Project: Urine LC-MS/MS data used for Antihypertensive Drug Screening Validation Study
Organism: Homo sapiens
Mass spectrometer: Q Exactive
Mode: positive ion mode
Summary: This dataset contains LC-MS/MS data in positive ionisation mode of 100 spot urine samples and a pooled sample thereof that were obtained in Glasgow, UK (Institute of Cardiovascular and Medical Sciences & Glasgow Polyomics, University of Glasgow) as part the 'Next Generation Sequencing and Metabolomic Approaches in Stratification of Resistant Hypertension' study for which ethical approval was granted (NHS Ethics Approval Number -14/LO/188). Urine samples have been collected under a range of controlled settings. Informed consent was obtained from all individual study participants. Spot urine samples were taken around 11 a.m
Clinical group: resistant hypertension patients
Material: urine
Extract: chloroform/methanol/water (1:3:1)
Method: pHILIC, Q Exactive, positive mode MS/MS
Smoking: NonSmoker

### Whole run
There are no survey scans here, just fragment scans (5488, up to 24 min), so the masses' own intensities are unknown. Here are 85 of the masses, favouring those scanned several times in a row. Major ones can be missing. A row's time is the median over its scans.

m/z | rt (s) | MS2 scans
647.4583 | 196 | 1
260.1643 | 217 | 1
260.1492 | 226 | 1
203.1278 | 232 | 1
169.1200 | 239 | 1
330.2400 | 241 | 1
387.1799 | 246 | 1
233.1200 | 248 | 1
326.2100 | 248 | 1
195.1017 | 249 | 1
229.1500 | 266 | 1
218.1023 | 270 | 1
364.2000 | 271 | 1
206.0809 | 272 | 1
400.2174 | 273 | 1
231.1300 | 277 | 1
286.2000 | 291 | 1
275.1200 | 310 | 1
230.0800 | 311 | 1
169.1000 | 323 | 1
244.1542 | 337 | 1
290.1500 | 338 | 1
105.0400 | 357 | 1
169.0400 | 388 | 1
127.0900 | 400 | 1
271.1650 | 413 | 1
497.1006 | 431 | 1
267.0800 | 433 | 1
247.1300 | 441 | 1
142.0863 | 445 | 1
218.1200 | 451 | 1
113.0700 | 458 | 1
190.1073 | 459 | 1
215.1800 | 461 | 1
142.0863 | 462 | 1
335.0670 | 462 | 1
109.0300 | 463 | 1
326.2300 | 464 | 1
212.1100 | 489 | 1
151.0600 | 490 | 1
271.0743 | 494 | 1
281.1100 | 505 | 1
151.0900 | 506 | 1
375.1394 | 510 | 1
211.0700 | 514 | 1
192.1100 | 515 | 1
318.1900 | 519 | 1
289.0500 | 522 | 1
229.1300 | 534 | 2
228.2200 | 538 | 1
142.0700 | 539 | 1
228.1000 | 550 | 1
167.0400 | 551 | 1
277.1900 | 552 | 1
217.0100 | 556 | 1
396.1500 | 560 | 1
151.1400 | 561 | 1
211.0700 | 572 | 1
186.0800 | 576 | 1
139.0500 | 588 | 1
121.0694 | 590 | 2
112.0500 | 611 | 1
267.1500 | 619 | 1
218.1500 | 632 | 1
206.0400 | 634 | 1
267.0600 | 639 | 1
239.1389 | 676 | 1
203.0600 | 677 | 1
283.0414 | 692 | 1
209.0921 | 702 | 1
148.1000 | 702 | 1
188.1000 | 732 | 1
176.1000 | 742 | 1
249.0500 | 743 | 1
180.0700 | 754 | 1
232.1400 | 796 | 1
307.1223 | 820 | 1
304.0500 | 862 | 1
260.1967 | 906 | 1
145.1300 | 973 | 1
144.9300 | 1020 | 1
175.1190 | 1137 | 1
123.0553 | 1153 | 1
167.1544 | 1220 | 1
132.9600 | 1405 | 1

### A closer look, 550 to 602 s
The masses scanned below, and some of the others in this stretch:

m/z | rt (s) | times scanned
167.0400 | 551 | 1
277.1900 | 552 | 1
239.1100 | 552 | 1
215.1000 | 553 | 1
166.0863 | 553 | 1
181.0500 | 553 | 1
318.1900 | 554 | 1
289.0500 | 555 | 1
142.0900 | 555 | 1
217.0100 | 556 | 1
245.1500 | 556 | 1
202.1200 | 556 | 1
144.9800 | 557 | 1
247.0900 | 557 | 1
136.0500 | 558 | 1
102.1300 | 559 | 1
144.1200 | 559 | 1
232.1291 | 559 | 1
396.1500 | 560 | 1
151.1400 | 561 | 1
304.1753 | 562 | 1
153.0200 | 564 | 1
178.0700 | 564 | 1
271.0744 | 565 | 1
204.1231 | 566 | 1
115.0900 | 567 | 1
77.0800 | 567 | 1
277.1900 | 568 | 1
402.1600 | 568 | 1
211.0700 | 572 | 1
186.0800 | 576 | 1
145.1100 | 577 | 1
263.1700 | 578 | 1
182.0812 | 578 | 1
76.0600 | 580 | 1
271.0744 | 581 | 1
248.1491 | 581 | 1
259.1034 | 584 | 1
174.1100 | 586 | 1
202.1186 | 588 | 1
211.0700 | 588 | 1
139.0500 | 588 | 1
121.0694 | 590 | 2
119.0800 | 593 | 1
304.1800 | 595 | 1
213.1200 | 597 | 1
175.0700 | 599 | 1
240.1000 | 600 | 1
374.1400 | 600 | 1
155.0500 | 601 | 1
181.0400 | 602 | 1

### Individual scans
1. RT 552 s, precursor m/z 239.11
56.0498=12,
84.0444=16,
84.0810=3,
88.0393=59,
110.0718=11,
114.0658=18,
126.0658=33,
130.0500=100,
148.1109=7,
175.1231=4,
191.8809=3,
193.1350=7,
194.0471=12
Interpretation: Low-mass fragments fit 130.0500 C5H8NO3+, 126.0658 C5H8N3O+, 114.0658 C4H8N3O+, 88.0393 C3H6NO2+, 84.0444 C4H6NO+, 56.0498 C3H6N+. Possible markers: 84.0444 (glutamate or glutamine fragment).

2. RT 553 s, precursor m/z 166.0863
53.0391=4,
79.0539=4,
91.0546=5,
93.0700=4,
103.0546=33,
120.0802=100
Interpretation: Neutral formula C9H11NO2 ([M+H]+); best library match Phenylalanine, SMILES NC(Cc1ccccc1)C(=O)O.
Peak formulas, by exact mass: 120.0802 = C8H10N+ phenylalanine immonium; 103.0546 = C8H7+; 93.0700 = C7H9+; 91.0546 = C7H7+ benzyl/tropylium; 79.0539 = C6H7+; 53.0391 = C4H5+

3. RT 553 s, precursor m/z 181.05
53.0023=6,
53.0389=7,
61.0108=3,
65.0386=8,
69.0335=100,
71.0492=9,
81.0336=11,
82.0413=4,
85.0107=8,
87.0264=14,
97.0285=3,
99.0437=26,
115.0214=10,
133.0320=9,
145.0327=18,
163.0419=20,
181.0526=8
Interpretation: Low-mass fragments fit 81.0336 C5H5O+, 71.0492 C4H7O+, 69.0335 C4H5O+, 65.0386 C5H5+, 53.0389 C4H5+.

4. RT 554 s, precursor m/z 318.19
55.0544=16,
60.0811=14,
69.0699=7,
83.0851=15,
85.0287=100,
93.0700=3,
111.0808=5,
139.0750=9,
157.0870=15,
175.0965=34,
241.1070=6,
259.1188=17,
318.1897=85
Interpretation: Putatively Suberoyl-L-carnitine (C15H27NO6, [M+H]+): C[N+](C)(C)C(CCC(=O)[O-])OC(=O)CCCCCCC(=O)O.
Peak formulas, by exact mass: 318.1897 = C15H28NO6+ precursor; 259.1188 = C12H19O6+; 241.1070 = C12H17O5+; 175.0965 = C8H15O4+; 157.0870 = C8H13O3+; 139.0750 = C8H11O2+; 111.0808 = C7H11O+; 85.0287 = C4H5O2+; 83.0851 = C6H11+; 69.0699 = C5H9+; 60.0811 = C3H10N+ protonated trimethylamine

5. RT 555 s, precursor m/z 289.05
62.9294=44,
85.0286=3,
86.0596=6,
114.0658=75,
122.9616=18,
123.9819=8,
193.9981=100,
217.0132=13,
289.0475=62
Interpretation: Low-mass fragments fit 86.0596 C4H8NO+.

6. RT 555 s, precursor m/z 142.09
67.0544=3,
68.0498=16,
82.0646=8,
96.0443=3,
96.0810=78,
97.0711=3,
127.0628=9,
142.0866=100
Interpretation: Not annotated.

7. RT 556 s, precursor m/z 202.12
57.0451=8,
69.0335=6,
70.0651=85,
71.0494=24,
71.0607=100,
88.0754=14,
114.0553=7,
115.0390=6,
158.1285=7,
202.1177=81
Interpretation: Low-mass fragments fit 158.1285 C7H16N3O+, 115.0390 C5H7O3+, 114.0553 C5H8NO2+, 88.0754 C4H10NO+, 71.0607 C3H7N2+, 71.0494 C4H7O+, 70.0651 C4H8N+, 69.0335 C4H5O+, 57.0451 C2H5N2+. Possible markers: 70.0651 (proline immonium).

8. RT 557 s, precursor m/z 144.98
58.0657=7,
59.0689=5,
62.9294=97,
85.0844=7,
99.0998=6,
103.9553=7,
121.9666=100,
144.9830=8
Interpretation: Likely inorganic or metal-containing ion. A better scan would help confirm this.

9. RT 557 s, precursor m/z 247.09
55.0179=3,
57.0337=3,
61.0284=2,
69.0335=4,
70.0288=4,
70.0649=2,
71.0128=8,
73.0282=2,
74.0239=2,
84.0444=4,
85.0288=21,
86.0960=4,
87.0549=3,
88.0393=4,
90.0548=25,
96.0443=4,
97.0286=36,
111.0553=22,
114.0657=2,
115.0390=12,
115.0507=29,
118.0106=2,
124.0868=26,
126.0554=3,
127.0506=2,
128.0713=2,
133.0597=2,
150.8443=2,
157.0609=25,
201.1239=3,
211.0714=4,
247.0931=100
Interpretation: Low-mass fragments fit 124.0868 C6H10N3+, 111.0553 C5H7N2O+, 96.0443 C5H6NO+, 90.0548 C3H8NO2+, 88.0393 C3H6NO2+, 87.0549 C3H7N2O+, 84.0444 C4H6NO+, 74.0239 C2H4NO2+, 70.0288 C3H4NO+, 69.0335 C4H5O+, 57.0337 C3H5O+, 55.0179 C3H3O+.

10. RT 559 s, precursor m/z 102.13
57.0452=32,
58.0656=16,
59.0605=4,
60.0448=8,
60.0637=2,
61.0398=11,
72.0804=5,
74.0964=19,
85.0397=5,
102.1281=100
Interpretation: Low-mass fragments fit 58.0656 C3H8N+.

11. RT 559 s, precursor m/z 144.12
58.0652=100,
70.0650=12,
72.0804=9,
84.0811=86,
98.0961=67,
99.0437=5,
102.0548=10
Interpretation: No confident match or formula.

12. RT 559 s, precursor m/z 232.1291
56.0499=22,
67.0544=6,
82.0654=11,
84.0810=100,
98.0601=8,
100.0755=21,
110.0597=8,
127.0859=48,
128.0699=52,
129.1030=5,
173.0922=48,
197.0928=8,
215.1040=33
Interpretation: Low-mass fragments fit 173.0922 C7H13N2O3+, 129.1030 C6H13N2O+, 100.0755 C5H10NO+, 98.0601 C5H8NO+, 84.0810 C5H10N+, 82.0654 C5H8N+, 67.0544 C5H7+, 56.0499 C3H6N+. Possible markers: 84.0810 (lysine or pipecolate immonium).

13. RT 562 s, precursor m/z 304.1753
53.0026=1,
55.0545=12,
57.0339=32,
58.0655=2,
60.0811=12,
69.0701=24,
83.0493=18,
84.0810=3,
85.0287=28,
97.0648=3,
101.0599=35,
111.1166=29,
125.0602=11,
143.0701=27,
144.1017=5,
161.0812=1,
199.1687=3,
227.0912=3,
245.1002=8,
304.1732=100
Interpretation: Lipid: CAR 7:1;O2 (C14H25NO6, [M+H]+). Only the carbons, unsaturation and extra oxygens of the chain are known.
Peak formulas, by exact mass: 304.1732 = C14H26NO6+ precursor; 227.0912 = C11H15O5+; 199.1687 = C12H23O2+; 144.1017 = C7H14NO2+; 143.0701 = C7H11O3+; 125.0602 = C7H9O2+; 111.1166 = C8H15+; 101.0599 = C5H9O2+; 97.0648 = C6H9O+; 85.0287 = C4H5O2+; 84.0810 = C5H10N+; 83.0493 = C5H7O+; 69.0701 = C5H9+; 60.0811 = C3H10N+; 58.0655 = C3H8N+; 57.0339 = C3H5O+; 55.0545 = C4H7+

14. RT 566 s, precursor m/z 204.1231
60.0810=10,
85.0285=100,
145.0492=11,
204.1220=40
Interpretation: Level 2: Acetylcarnitine | C9H17NO4 | [M+H]+ | CC(=O)OC(CC(=O)[O-])C[N+](C)(C)C Lipid shorthand: CAR 2:0.
Peak formulas, by exact mass: 204.1220 = C9H18NO4+ precursor; 145.0492 = C6H9O4+; 85.0285 = C4H5O2+ acylcarnitine marker; 60.0810 = C3H10N+ protonated trimethylamine

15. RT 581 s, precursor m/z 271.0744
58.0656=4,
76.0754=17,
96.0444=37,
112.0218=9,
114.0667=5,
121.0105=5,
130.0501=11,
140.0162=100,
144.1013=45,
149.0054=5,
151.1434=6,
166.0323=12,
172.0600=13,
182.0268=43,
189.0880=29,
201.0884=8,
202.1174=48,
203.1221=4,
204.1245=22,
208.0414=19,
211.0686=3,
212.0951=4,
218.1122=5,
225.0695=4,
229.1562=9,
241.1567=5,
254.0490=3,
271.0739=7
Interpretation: Low-mass fragments fit 130.0501 C5H8NO3+, 96.0444 C5H6NO+, 76.0754 C3H10NO+.

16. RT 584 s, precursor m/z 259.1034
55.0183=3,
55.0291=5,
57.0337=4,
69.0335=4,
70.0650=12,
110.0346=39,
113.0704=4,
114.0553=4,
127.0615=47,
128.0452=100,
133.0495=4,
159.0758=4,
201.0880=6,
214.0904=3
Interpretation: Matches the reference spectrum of Acadesine. Formula C9H14N4O5, ion [M+H]+, structure NC(=O)c1ncn(C2OC(CO)C(O)C2O)c1N. A positional isomer or stereoisomer could give the same spectrum.
Peak formulas, by exact mass: 133.0495 = C5H9O4+; 128.0452 = C4H6N3O2+; 127.0615 = C4H7N4O+; 110.0346 = C4H4N3O+; 69.0335 = C4H5O+; 57.0337 = C3H5O+; 55.0291 = C2H3N2+; 55.0183 = C3H3O+

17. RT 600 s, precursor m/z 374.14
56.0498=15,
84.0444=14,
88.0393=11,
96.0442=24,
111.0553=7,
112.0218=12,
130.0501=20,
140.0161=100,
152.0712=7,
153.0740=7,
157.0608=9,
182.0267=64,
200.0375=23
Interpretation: Low-mass fragments fit 157.0608 C6H9N2O3+, 152.0712 C8H10NO2+, 130.0501 C5H8NO3+, 111.0553 C5H7N2O+, 96.0442 C5H6NO+, 88.0393 C3H6NO2+, 84.0444 C4H6NO+, 56.0498 C3H6N+.

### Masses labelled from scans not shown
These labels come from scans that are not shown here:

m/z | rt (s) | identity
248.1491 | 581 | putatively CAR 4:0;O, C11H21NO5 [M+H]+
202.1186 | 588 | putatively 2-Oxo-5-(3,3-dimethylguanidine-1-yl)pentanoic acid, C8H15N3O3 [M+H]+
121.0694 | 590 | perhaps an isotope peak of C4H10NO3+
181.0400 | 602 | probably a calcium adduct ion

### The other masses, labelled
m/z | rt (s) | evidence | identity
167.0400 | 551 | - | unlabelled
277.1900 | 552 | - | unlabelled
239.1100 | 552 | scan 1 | unlabelled
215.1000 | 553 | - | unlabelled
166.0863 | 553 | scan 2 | putatively Phenylalanine, C9H11NO2 [M+H]+
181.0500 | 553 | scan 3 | unlabelled
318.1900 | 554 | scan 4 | putatively Suberoyl-L-carnitine, C15H27NO6 [M+H]+
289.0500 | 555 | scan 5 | unlabelled
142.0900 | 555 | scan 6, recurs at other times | unlabelled (perhaps background, or a peak's tail)
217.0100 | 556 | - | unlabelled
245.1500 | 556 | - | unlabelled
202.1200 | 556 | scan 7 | unlabelled
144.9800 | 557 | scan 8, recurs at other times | probably an inorganic or metal-containing ion (perhaps background, or a peak's tail)
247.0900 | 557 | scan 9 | unlabelled
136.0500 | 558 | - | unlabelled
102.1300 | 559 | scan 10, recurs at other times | unlabelled (perhaps background, or a peak's tail)
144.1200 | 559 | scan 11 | unlabelled
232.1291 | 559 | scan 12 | unlabelled
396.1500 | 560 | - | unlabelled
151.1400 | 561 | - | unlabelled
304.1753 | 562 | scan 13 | CAR 7:1;O2, C14H25NO6 [M+H]+
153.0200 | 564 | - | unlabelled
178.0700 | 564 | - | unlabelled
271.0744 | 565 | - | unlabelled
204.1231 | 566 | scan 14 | putatively Acetylcarnitine, C9H17NO4 [M+H]+
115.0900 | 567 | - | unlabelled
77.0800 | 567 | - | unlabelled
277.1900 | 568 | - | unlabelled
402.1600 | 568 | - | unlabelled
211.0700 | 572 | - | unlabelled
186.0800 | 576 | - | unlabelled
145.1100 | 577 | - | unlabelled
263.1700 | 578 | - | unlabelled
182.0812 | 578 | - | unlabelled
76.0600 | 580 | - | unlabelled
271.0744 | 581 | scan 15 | unlabelled
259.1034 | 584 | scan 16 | putatively Acadesine, C9H14N4O5 [M+H]+
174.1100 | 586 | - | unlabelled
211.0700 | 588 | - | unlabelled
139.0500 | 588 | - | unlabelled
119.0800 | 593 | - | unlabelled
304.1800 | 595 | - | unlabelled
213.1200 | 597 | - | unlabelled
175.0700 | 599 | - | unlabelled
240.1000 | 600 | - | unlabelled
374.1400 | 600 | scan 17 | unlabelled
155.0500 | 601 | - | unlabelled